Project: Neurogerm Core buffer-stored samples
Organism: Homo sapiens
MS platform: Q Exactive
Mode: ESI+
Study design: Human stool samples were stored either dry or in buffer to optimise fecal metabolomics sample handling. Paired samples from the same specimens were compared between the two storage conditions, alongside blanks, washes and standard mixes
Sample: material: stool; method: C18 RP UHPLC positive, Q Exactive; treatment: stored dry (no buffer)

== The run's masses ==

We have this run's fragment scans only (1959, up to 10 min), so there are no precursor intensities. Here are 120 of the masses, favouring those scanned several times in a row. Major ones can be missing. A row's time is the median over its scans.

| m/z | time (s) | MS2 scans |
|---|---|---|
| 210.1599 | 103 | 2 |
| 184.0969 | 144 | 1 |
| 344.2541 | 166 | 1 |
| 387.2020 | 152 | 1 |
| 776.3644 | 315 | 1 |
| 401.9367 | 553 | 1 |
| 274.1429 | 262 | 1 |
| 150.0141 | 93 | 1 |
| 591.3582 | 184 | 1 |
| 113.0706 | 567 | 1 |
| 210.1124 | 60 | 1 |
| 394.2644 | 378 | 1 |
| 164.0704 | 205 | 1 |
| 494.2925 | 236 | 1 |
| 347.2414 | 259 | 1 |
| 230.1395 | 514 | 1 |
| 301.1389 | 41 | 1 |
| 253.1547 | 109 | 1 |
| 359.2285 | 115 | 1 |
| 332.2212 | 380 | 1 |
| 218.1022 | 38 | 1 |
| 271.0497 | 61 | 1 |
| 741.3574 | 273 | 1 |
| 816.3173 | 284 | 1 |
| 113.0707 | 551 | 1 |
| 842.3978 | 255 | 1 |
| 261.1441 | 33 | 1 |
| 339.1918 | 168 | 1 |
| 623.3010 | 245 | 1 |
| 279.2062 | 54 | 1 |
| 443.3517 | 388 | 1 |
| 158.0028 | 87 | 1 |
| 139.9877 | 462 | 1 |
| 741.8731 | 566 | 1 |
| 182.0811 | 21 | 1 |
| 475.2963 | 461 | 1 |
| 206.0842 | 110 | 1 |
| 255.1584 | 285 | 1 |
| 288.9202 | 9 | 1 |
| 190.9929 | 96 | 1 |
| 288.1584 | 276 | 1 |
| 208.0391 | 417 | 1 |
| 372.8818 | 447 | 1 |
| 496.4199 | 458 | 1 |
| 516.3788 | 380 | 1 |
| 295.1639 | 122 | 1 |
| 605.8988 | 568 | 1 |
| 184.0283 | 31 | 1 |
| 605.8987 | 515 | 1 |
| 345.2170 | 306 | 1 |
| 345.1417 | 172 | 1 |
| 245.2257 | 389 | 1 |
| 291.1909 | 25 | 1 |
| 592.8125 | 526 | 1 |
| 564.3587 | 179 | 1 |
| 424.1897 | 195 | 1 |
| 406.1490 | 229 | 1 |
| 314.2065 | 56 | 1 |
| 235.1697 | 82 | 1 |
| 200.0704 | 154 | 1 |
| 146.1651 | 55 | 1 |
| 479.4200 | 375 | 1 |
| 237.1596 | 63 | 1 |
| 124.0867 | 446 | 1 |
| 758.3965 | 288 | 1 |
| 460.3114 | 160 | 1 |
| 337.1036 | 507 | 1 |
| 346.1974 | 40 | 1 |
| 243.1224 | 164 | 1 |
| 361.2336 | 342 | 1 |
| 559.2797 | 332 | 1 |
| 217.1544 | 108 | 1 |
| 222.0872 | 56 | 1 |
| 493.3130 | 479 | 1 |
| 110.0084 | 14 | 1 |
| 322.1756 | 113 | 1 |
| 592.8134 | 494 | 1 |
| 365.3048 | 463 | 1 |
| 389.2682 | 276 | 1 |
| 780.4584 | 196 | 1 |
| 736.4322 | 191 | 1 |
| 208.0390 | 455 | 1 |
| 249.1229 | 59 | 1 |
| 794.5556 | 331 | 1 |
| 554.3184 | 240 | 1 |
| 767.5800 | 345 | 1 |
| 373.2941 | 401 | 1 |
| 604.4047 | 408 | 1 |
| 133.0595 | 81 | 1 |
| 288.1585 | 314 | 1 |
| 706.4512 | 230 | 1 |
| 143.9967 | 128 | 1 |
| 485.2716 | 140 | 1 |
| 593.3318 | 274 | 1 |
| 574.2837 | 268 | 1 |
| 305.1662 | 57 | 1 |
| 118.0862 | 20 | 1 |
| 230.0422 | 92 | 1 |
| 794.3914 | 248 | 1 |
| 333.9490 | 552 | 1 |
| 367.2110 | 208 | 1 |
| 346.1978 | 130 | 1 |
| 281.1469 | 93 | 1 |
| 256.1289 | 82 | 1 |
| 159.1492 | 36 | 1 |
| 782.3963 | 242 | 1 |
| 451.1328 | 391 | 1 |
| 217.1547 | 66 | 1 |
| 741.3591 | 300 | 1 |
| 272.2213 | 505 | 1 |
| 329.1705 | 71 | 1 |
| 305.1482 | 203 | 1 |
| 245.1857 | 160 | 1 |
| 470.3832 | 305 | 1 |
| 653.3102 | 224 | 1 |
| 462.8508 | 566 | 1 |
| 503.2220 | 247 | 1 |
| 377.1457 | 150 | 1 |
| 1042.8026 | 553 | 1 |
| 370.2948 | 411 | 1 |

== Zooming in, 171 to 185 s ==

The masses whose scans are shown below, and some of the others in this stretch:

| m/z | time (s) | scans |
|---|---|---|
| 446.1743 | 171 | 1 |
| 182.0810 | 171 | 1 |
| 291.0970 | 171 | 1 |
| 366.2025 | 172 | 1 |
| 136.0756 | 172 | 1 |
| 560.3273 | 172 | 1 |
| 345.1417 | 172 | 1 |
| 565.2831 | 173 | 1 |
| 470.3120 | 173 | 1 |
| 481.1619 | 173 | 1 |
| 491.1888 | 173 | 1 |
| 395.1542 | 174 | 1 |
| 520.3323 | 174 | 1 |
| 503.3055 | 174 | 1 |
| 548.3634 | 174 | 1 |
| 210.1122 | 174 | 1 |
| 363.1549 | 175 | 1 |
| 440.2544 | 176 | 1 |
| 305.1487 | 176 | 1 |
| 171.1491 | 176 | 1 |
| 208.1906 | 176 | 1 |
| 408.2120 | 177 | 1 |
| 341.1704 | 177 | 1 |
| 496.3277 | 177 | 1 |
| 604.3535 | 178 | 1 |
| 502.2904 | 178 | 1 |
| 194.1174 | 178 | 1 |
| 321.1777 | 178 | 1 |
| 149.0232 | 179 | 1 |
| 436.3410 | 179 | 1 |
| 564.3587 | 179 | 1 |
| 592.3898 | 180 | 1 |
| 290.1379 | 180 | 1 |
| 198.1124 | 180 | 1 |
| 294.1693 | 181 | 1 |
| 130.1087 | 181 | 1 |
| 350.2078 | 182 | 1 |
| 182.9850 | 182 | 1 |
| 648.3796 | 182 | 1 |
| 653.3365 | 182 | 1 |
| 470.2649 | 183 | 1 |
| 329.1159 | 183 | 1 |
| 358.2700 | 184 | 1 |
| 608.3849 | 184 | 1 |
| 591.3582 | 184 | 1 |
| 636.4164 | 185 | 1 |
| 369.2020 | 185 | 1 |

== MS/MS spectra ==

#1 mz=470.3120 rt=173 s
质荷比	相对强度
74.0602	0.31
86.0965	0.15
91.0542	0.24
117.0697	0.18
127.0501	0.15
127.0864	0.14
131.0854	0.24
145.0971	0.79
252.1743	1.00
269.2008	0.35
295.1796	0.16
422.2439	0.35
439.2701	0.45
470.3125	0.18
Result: Precursor loses CH5N to 439.2701. Low-mass fragments fit 145.0971 C6H13N2O2+, 131.0854 C10H11+, 127.0864 C6H11N2O+, 127.0501 C5H7N2O2+, 117.0697 C9H9+, 91.0542 C7H7+, 86.0965 C5H12N+, 74.0602 C3H8NO+. Often a marker: 91.0542 (benzyl or tropylium), 86.0965 (leucine or isoleucine immonium); isomers are possible. No formula scored well. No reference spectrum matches.

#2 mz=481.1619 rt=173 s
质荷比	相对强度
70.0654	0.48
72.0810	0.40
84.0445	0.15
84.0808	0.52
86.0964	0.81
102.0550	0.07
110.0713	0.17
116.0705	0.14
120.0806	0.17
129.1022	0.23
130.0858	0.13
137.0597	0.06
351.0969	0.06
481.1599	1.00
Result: Low-mass fragments fit 129.1022 C6H13N2O+, 120.0806 C8H10N+, 116.0705 C5H10NO2+, 110.0713 C5H8N3+, 102.0550 C4H8NO2+, 86.0964 C5H12N+, 84.0808 C5H10N+, 84.0445 C4H6NO+, 72.0810 C4H10N+, 70.0654 C4H8N+. Often a marker: 120.0806 (phenylalanine immonium), 110.0713 (histidine immonium), 86.0964 (leucine or isoleucine immonium); isomers are possible. No formula scored well. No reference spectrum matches.

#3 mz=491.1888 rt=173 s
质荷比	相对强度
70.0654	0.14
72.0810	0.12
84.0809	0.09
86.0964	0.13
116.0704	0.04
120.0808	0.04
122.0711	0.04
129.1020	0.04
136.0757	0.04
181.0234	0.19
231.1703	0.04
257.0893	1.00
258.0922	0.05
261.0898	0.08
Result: Best ion formula, uncertain: C24H28N4NaO6+.
Peak assignments: 70.0654 C4H8N+; 72.0810 C4H10N+; 84.0809 C5H10N+; 86.0964 C5H12N+; 129.1020 C6H13N2O+; 136.0757 C8H10NO+; 181.0234 C7H5N2O4+; 257.0893 C12H14N2NaO3+

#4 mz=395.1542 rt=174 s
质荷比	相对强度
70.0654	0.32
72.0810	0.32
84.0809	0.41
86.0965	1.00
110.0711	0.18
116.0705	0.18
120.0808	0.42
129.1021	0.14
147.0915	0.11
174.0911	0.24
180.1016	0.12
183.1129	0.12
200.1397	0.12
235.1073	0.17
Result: Best ion formula, uncertain: C17H23N4O7+. A better scan would help confirm this.
Peak assignments: 70.0654 C4H8N+; 72.0810 C4H10N+; 84.0809 C5H10N+; 86.0965 C5H12N+; 110.0711 C5H8N3+; 116.0705 C5H10NO2+; 120.0808 C8H10N+; 129.1021 C6H13N2O+; 147.0915 C9H11N2+; 174.0911 C11H12NO+; 180.1016 C10H14NO2+; 183.1129 C9H15N2O2+; 200.1397 C9H18N3O2+; 235.1073 C12H15N2O3+

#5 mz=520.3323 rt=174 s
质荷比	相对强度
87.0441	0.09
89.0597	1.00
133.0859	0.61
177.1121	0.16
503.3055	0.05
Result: C22H46O12, seen as [M+NH4]+. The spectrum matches undecaethylene glycol, OCCOCCOCCOCCOCCOCCOCCOCCOCCOCCOCCO (MSI level 2). Belongs to Organic oxygen compounds / Organooxygen compounds.
Peak assignments: 87.0441 C4H7O2+; 89.0597 C4H9O2+ from *CCOCCO; 133.0859 C6H13O3+ from *CCOCCOCCO; 177.1121 C8H17O4+ from *CCOCCOCCOCCO; 503.3055 C22H47O12+ (loss of NH3)

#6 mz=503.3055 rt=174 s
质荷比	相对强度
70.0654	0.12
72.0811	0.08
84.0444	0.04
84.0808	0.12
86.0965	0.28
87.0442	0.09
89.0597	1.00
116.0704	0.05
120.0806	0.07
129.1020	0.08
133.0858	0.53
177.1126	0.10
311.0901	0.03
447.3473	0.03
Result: Appears at about the same time as scan 5, and together they fit one molecule, C22H46O12, as [M+NH4]+ there and [M+H]+ here. Going by this scan only: Low-mass fragments fit 133.0858 C6H13O3+, 120.0806 C8H10N+, 89.0597 C4H9O2+, 87.0442 C4H7O2+, 86.0965 C5H12N+, 84.0808 C5H10N+, 72.0811 C4H10N+, 70.0654 C4H8N+. Often a marker: 133.0858 (polyethylene glycol unit), 89.0597 (polyethylene glycol unit), 86.0965 (leucine or isoleucine immonium); isomers are possible. No formula scored well. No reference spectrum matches.

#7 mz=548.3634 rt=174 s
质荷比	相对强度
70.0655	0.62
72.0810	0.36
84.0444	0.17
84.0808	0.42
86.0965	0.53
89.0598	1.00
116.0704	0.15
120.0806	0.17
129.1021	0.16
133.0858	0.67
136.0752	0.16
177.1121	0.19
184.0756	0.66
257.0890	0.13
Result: Low-mass fragments fit 133.0858 C6H13O3+, 129.1021 C6H13N2O+, 120.0806 C8H10N+, 116.0704 C5H10NO2+, 89.0598 C4H9O2+, 86.0965 C5H12N+, 84.0808 C5H10N+, 84.0444 C4H6NO+, 72.0810 C4H10N+, 70.0655 C4H8N+. Often a marker: 133.0858 (polyethylene glycol unit), 120.0806 (phenylalanine immonium), 89.0598 (polyethylene glycol unit); isomers are possible. No formula scored well. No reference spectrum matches.

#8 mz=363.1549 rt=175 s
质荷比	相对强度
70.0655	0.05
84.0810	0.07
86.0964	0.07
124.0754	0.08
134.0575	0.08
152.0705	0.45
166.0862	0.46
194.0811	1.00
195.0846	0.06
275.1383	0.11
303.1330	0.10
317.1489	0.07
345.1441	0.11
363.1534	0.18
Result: Ion C18H23N2O6+, likely [M+H]+ of C18H22N2O6; structure open.
Peak assignments: 70.0655 C4H8N+; 84.0810 C5H10N+; 86.0964 C5H12N+; 124.0754 C7H10NO+; 152.0705 C8H10NO2+; 166.0862 C9H12NO2+; 194.0811 C10H12NO3+; 275.1383 C15H19N2O3+ (loss of C3H4O3); 303.1330 C16H19N2O4+ (loss of C2H4O2); 317.1489 C17H21N2O4+ (loss of CH2O2); 345.1441 C18H21N2O5+ (loss of H2O); 363.1534 precursor

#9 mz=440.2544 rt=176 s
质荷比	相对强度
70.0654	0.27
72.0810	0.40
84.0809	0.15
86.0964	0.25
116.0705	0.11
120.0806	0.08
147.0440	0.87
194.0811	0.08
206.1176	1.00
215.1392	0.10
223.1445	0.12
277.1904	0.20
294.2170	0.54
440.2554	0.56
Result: Ion C25H34N3O4+, likely [M+H]+ of C25H33N3O4; structure open.
Peak assignments: 70.0654 C4H8N+; 72.0810 C4H10N+; 84.0809 C5H10N+; 86.0964 C5H12N+; 116.0705 C5H10NO2+; 120.0806 C8H10N+; 147.0440 C9H7O2+; 194.0811 C10H12NO3+; 206.1176 C12H16NO2+; 215.1392 C10H19N2O3+; 223.1445 C12H19N2O2+; 277.1904 C16H25N2O2+; 294.2170 C16H28N3O2+; 440.2554 precursor
Candidates for C25H33N3O4 [M+H]+, with the chance of each: 6% O=C(C=Cc1ccc(O)cc1)NCCCCNCCCNC(=O)CCc1ccc(O)cc1 (in silico); 4% NCCCCN(CCCNC(=O)CCc1ccc(O)cc1)C(=O)C=Cc1ccc(O)cc1 (in silico); 90% something else

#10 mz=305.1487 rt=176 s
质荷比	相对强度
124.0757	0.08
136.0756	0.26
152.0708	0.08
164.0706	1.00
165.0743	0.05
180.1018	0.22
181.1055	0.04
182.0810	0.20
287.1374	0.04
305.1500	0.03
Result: The ion is C16H21N2O4+. Likely class: Pyridines and derivatives.
Peak assignments: 124.0757 C7H10NO+; 136.0756 C8H10NO+; 152.0708 C8H10NO2+; 164.0706 C9H10NO2+; 180.1018 C10H14NO2+; 182.0810 C9H12NO3+; 305.1500 precursor

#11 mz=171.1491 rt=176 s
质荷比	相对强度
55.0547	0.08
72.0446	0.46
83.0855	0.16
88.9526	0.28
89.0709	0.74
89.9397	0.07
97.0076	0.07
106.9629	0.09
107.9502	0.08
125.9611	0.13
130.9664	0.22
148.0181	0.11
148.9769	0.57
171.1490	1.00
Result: The ion is C9H19N2O+.

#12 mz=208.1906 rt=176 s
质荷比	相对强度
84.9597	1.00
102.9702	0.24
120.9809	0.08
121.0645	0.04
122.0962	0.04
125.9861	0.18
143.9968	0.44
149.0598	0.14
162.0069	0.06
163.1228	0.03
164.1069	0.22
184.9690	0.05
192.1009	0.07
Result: Best ion formula, uncertain: C10H26NO3+. This spectrum alone may not be enough to confirm it. Much of the strong signal is not assigned to this ion.

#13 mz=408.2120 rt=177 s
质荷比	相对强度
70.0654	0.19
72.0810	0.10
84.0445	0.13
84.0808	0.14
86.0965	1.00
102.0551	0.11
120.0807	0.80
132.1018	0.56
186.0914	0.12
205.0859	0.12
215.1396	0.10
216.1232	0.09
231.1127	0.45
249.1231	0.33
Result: Ion C20H30N3O6+, likely [M+H]+ of C20H29N3O6; structure open.
Peak assignments: 70.0654 C4H8N+; 72.0810 C4H10N+; 84.0445 C4H6NO+; 84.0808 C5H10N+; 86.0965 C5H12N+; 102.0551 C4H8NO2+; 120.0807 C8H10N+; 132.1018 C6H14NO2+; 186.0914 C12H12NO+; 205.0859 C12H13O3+; 215.1396 C10H19N2O3+; 216.1232 C10H18NO4+; 231.1127 C13H15N2O2+; 249.1231 C13H17N2O3+
Candidates for C20H29N3O6 [M+H]+, with the chance of each: 10% Glu-Phe-Ile, CCC(C)C(NC(=O)C(Cc1ccccc1)NC(=O)C(N)CCC(=O)O)C(=O)O; 7% Glu-Ile-Phe, CCC(C)C(NC(=O)C(N)CCC(=O)O)C(=O)NC(Cc1ccccc1)C(=O)O; 83% something else

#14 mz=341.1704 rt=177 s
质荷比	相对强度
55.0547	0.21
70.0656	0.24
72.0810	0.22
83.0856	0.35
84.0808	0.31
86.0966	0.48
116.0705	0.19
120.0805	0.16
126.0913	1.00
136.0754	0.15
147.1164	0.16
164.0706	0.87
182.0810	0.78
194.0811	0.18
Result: Best ion formula, uncertain: C16H25N2O6+. This spectrum alone may not be enough to confirm it.
Peak assignments: 55.0547 C4H7+; 70.0656 C4H8N+; 72.0810 C4H10N+; 83.0856 C6H11+; 84.0808 C5H10N+; 86.0966 C5H12N+; 116.0705 C5H10NO2+; 120.0805 C8H10N+; 126.0913 C7H12NO+; 136.0754 C8H10NO+; 147.1164 C11H15+; 164.0706 C9H10NO2+; 182.0810 C9H12NO3+; 194.0811 C10H12NO3+

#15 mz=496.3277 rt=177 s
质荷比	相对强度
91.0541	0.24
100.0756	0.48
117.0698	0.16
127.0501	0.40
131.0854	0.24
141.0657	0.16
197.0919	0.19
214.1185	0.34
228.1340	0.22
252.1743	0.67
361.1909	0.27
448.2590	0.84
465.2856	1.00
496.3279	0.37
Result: [M+H]+ of C28H41N5O3; best candidate, uncertain: CNC(=O)NC(CCN1CCOCC1)C(=O)NC(CCC(N)Cc1ccccc1)Cc1ccccc1. Likely class: Carboxylic acids and derivatives.
Peak assignments: 91.0541 C7H7+; 100.0756 C5H10NO+; 117.0698 C9H9+; 127.0501 C5H7N2O2+; 131.0854 C10H11+; 141.0657 C6H9N2O2+; 197.0919 C9H13N2O3+; 214.1185 C9H16N3O3+; 228.1340 C10H18N3O3+; 252.1743 C18H22N+; 465.2856 C27H37N4O3+ (loss of CH5N); 496.3279 precursor
Candidates for C28H41N5O3 [M+H]+, with the chance of each: 62% CNC(=O)NC(CCN1CCOCC1)C(=O)NC(CCC(N)Cc1ccccc1)Cc1ccccc1; 38% something else

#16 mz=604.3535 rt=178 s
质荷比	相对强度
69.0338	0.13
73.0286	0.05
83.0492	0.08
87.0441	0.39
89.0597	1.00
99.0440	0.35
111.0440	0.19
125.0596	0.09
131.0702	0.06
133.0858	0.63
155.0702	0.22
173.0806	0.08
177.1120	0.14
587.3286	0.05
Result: Ion C26H54NO14+, likely [M+NH4]+ of C26H50O14; structure open.
Peak assignments: 69.0338 C4H5O+; 73.0286 C3H5O2+; 83.0492 C5H7O+; 87.0441 C4H7O2+; 89.0597 C4H9O2+; 99.0440 C5H7O2+; 111.0440 C6H7O2+; 125.0596 C7H9O2+; 131.0702 C6H11O3+; 133.0858 C6H13O3+; 155.0702 C8H11O3+; 173.0806 C8H13O4+; 177.1120 C8H17O4+; 587.3286 C26H51O14+ (loss of NH3)

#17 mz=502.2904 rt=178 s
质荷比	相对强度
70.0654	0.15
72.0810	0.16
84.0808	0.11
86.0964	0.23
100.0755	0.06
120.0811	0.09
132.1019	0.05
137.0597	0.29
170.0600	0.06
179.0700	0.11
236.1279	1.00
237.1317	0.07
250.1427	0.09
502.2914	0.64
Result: The ion is C27H40N3O6+. Likely class: Phenols.
Peak assignments: 70.0654 C4H8N+; 72.0810 C4H10N+; 84.0808 C5H10N+; 86.0964 C5H12N+; 100.0755 C5H10NO+; 120.0811 C8H10N+; 132.1019 C6H14NO2+; 137.0597 C8H9O2+; 170.0600 C11H8NO+; 179.0700 C10H11O3+; 236.1279 C13H18NO3+; 250.1427 C14H20NO3+; 502.2914 precursor

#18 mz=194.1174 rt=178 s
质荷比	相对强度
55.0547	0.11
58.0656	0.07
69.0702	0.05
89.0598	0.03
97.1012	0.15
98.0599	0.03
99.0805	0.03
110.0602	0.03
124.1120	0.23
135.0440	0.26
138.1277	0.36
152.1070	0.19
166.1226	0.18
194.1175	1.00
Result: The ion is C11H16NO2+.
Peak assignments: 55.0547 C4H7+; 58.0656 C3H8N+; 69.0702 C5H9+; 97.1012 C7H13+ (loss of C4H3NO2); 98.0599 C5H8NO+ (loss of C6H8O); 99.0805 C6H11O+ (loss of C5H5NO); 110.0602 C6H8NO+ (loss of C5H8O); 124.1120 C8H14N+ (loss of C3H2O2); 135.0440 C8H7O2+ (loss of C3H9N); 138.1277 C9H16N+ (loss of C2O2); 152.1070 C9H14NO+ (loss of C2H2O); 166.1226 C10H16NO+ (loss of CO); 194.1175 precursor

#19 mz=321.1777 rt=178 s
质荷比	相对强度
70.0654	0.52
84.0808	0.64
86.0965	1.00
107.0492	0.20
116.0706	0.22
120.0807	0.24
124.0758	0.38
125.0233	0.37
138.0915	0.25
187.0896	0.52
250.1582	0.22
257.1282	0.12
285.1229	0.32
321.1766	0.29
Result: Low-mass fragments fit 138.0915 C8H12NO+, 125.0233 C6H5O3+, 124.0758 C7H10NO+, 120.0807 C8H10N+, 116.0706 C5H10NO2+, 107.0492 C7H7O+, 86.0965 C5H12N+, 84.0808 C5H10N+, 70.0654 C4H8N+. Often a marker: 120.0807 (phenylalanine immonium), 86.0965 (leucine or isoleucine immonium), 84.0808 (lysine or pipecolate immonium); isomers are possible. No formula scored well. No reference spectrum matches.

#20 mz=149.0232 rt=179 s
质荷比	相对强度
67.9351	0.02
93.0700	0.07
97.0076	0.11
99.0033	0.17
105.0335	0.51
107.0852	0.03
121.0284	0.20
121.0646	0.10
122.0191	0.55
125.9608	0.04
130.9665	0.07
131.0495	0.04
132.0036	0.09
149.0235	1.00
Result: Best ion formula, uncertain: C8H5O3+. Possibly formed in the source.

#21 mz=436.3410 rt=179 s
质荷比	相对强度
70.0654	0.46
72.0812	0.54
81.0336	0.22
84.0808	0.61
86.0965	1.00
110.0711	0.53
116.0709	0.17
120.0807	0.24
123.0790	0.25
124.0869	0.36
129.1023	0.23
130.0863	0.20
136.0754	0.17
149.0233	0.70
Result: The ion is C26H46NO4+. Likely class: Benzene and substituted derivatives. A better scan would help confirm this.
Peak assignments: 81.0336 C5H5O+; 149.0233 C8H5O3+

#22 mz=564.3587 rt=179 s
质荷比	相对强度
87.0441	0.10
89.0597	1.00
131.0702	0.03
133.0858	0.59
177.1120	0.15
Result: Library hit: dodecaethylene glycol; C24H50O13; [M+NH4]+; OCCOCCOCCOCCOCCOCCOCCOCCOCCOCCOCCOCCO.
Peak assignments: 87.0441 C4H7O2+; 89.0597 C4H9O2+ from *CCOCCO; 131.0702 C6H11O3+; 133.0858 C6H13O3+ from *CCOCCOCCO; 177.1120 C8H17O4+ from *CCOCCOCCOCCO

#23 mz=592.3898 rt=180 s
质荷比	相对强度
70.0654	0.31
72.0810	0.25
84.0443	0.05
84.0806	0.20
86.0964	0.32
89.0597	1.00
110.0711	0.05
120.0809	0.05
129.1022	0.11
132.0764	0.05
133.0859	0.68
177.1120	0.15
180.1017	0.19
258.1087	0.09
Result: Best ion formula, uncertain: C26H58NO13+. Likely class: Organooxygen compounds. A better scan would help confirm this.
Peak assignments: 89.0597 C4H9O2+; 133.0859 C6H13O3+; 177.1120 C8H17O4+; 180.1017 C10H14NO2+

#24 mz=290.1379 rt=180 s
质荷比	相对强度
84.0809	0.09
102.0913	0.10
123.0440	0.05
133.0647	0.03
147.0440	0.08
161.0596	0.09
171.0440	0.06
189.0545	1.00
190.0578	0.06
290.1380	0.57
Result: [M+H]+ of C16H19NO4; best candidate, uncertain: O=C(C=CC=Cc1ccc(O)c(O)c1)N1CCC(O)CC1.
Peak assignments: 84.0809 C5H10N+; 102.0913 C5H12NO+; 123.0440 C7H7O2+; 147.0440 C9H7O2+; 161.0596 C10H9O2+; 171.0440 C11H7O2+; 189.0545 C11H9O3+; 290.1380 precursor
Candidates for C16H19NO4 [M+H]+, with the chance of each: 70% O=C(C=CC=Cc1ccc(O)c(O)c1)N1CCC(O)CC1; 30% something else

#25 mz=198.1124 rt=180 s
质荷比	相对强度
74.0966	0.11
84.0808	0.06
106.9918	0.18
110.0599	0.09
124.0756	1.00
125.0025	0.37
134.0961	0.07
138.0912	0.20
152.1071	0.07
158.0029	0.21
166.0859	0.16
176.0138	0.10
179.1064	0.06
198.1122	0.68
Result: Best ion formula, uncertain: C10H16NO3+.
Peak assignments: 74.0966 C4H12N+; 84.0808 C5H10N+; 110.0599 C6H8NO+ (loss of C4H8O2); 124.0756 C7H10NO+ (loss of C3H6O2); 134.0961 C9H12N+ (loss of CH2O2 + H2O); 138.0912 C8H12NO+ (loss of C2H4O2); 152.1071 C9H14NO+ (loss of CH2O2); 166.0859 C9H12NO2+ (loss of CH4O); 198.1122 precursor

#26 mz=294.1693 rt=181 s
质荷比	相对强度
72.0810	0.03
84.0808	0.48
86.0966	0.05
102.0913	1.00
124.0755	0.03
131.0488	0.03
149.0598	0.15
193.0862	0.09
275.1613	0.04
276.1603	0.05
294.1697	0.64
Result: The ion is C16H24NO4+.
Peak assignments: 84.0808 C5H10N+; 86.0966 C5H12N+; 102.0913 C5H12NO+; 149.0598 C9H9O2+; 193.0862 C11H13O3+; 276.1603 C16H22NO3+ (loss of H2O); 294.1697 precursor

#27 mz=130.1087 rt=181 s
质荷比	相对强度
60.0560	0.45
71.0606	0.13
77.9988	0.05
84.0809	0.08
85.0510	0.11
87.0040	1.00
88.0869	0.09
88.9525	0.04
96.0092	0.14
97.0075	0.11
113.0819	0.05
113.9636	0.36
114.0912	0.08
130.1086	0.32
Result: Ion C4H12N5+, likely [M+H]+ of C4H11N5; structure open. Much of the strong signal is not assigned to this ion.

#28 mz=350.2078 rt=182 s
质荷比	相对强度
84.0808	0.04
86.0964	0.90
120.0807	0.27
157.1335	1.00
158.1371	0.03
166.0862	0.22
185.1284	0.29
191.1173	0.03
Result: [M+H]+ of C18H27N3O4; probably Ile-Ala-Phe, CCC(C)C(N)C(=O)NC(C)C(=O)NC(Cc1ccccc1)C(=O)O or a near isomer. Likely class: Polypeptides.
Peak assignments: 86.0964 C5H12N+; 120.0807 C8H10N+; 157.1335 C8H17N2O+; 166.0862 C9H12NO2+; 185.1284 C9H17N2O2+

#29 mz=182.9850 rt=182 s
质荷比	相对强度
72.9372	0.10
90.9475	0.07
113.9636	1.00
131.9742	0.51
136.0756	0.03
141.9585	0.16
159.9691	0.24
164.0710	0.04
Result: Likely inorganic or metal-containing ion.

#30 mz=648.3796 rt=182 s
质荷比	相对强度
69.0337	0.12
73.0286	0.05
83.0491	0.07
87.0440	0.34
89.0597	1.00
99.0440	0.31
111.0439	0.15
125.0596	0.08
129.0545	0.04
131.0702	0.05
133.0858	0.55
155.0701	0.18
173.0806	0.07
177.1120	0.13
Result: Ion C28H58NO15+, likely [M+NH4]+ of C28H54O15; structure open.
Peak assignments: 69.0337 C4H5O+; 73.0286 C3H5O2+; 83.0491 C5H7O+; 87.0440 C4H7O2+; 89.0597 C4H9O2+; 99.0440 C5H7O2+; 111.0439 C6H7O2+; 125.0596 C7H9O2+; 131.0702 C6H11O3+; 133.0858 C6H13O3+; 155.0701 C8H11O3+; 173.0806 C8H13O4+; 177.1120 C8H17O4+
Candidates for C28H54O15 [M+NH4]+, with the chance of each: 14% OCCOCCOCCOCCOCCOCCOC1COC2C(OCCOCCOCCOCCOCCO)COC12 (in silico); 86% something else

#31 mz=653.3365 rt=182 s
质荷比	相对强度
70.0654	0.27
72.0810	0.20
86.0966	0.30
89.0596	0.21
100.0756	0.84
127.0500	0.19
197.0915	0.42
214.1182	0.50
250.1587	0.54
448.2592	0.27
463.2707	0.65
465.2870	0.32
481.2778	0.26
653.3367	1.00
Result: Appears at about the same time as scan 30, and the two masses fit one molecule, C28H54O15, as [M+NH4]+ there and [M+Na]+ here. From this scan alone: Low-mass fragments fit 127.0500 C5H7N2O2+, 100.0756 C5H10NO+, 89.0596 C4H9O2+, 86.0966 C5H12N+, 72.0810 C4H10N+, 70.0654 C4H8N+. Often a marker: 89.0596 (polyethylene glycol unit), 86.0966 (leucine or isoleucine immonium), 70.0654 (proline immonium); isomers are possible. No formula scored well. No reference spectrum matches.

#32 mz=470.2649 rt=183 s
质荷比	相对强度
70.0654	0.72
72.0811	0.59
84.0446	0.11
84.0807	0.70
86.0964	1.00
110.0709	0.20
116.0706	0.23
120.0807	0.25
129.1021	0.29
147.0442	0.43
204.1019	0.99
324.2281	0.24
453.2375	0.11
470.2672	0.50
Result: Best ion formula, uncertain: C26H36N3O5+.
Peak assignments: 70.0654 C4H8N+; 72.0811 C4H10N+; 84.0446 C4H6NO+; 84.0807 C5H10N+; 86.0964 C5H12N+; 110.0709 C5H8N3+; 116.0706 C5H10NO2+; 120.0807 C8H10N+; 129.1021 C6H13N2O+; 147.0442 C9H7O2+; 204.1019 C12H14NO2+; 324.2281 C17H30N3O3+; 453.2375 C26H33N2O5+ (loss of NH3); 470.2672 precursor
Candidates for C26H35N3O5 [M+H]+, with the chance of each: 46% COc1cc2[nH]c3c(c2cc1OC)CCN1CC2C(C)OC=C(C(=O)OCCN(C)C)C2CC31; 54% something else

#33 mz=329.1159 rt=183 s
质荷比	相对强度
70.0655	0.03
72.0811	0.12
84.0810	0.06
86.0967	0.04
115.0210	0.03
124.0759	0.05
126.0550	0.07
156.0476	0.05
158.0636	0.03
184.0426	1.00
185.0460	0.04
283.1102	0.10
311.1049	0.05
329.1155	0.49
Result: Best ion formula, uncertain: C14H21N2O5S+.
Peak assignments: 72.0811 C4H10N+; 84.0810 C5H10N+; 124.0759 C7H10NO+; 126.0550 C6H8NO2+; 156.0476 C7H10NOS+; 184.0426 C8H10NO2S+; 283.1102 C13H19N2O3S+ (loss of CH2O2); 311.1049 C14H19N2O4S+ (loss of H2O); 329.1155 precursor

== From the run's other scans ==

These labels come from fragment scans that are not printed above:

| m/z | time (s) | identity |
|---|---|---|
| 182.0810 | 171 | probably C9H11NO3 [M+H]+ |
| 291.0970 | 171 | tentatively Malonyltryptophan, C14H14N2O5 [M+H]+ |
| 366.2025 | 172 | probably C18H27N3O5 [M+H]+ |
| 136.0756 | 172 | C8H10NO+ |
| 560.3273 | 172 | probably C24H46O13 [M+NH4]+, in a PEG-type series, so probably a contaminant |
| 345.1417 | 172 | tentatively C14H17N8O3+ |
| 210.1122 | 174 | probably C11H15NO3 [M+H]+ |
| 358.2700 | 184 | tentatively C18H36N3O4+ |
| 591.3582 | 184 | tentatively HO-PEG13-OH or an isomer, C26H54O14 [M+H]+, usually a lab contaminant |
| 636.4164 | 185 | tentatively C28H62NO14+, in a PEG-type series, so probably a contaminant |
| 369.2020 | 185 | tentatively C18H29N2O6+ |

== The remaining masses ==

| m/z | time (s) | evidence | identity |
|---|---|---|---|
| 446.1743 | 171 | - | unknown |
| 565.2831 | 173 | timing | probably [M+Na]+ of the molecule that gives 560.3273 (C24H46O13), in a PEG-type series, so probably a contaminant |
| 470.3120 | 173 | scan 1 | unknown |
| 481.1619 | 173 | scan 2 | unknown |
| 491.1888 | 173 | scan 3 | tentatively C24H28N4NaO6+ |
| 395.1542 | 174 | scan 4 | tentatively C17H23N4O7+ |
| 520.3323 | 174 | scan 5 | putatively undecaethylene glycol, C22H46O12 [M+NH4]+, usually a lab contaminant |
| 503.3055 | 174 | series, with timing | probably [M+H]+ of the molecule that gives 520.3323 (putatively undecaethylene glycol), usually a lab contaminant |
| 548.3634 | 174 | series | probably a PEG-type polymer or detergent, in a series with steps of C2H4O |
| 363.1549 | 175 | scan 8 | probably C18H22N2O6 [M+H]+ |
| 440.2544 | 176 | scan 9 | probably C25H33N3O4 [M+H]+ |
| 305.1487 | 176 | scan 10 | C16H21N2O4+ |
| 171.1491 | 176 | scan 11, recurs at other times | probably C9H19N2O+ (perhaps background, or a peak's tail) |
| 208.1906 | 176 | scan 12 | tentatively C10H26NO3+ (the spectrum may be mixed) |
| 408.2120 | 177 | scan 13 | probably C20H29N3O6 [M+H]+ |
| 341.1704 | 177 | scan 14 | tentatively C16H25N2O6+ |
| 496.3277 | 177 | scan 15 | tentatively CNC(=O)NC(CCN1CCOCC1)C(=O)NC(CCC(N)Cc1ccccc1)Cc1ccccc1, C28H41N5O3 [M+H]+ |
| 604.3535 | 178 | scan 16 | probably C26H50O14 [M+NH4]+, in a PEG-type series, so probably a contaminant |
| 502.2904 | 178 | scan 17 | C27H40N3O6+ |
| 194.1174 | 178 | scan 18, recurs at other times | C11H16NO2+ (perhaps background, or a peak's tail) |
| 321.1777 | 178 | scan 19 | unknown |
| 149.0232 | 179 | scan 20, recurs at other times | tentatively C8H5O3+ (perhaps background, or a peak's tail) |
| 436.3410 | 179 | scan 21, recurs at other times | probably C26H46NO4+ (perhaps background, or a peak's tail) |
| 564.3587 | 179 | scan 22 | putatively dodecaethylene glycol, C24H50O13 [M+NH4]+, usually a lab contaminant |
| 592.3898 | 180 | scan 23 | tentatively C26H58NO13+, in a PEG-type series, so probably a contaminant |
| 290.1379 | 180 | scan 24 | tentatively O=C(C=CC=Cc1ccc(O)c(O)c1)N1CCC(O)CC1, C16H19NO4 [M+H]+ |
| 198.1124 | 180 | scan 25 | tentatively C10H16NO3+ |
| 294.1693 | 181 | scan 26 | C16H24NO4+ |
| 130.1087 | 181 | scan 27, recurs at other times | probably C4H11N5 [M+H]+ (the spectrum may be mixed) (perhaps background, or a peak's tail) |
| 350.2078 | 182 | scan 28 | likely Ile-Ala-Phe or an isomer, C18H27N3O4 [M+H]+ |
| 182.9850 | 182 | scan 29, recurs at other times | probably an inorganic or metal-containing ion (perhaps background, or a peak's tail) |
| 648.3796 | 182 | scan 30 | probably C28H54O15 [M+NH4]+, in a PEG-type series, so probably a contaminant |
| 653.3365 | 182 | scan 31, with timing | probably [M+Na]+ of the molecule that gives 648.3796 (C28H54O15), in a PEG-type series, so probably a contaminant |
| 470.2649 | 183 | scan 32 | tentatively C26H36N3O5+ |
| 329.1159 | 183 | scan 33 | tentatively C14H21N2O5S+ |
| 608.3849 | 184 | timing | probably [M+NH4]+ of the molecule that gives 591.3582 (tentatively HO-PEG13-OH or an isomer), usually a lab contaminant |

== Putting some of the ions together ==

- At 172 s, 2 masses probably come from one molecule, C24H46O13, in a PEG-type series, so probably a contaminant: 560.3273 [M+NH4]+ and 565.2831 [M+Na]+.
- At 174 s, 2 masses probably come from one molecule, putatively undecaethylene glycol (C22H46O12), usually a lab contaminant: 520.3323 [M+NH4]+ and 503.3055 [M+H]+.
- At 182 s, 2 masses probably come from one molecule, C28H54O15, in a PEG-type series, so probably a contaminant: 648.3796 [M+NH4]+ and 653.3365 [M+Na]+.
- At 184 s, 2 masses probably come from one molecule, tentatively HO-PEG13-OH or an isomer (C26H54O14), usually a lab contaminant: 591.3582 [M+H]+ and 608.3849 [M+NH4]+.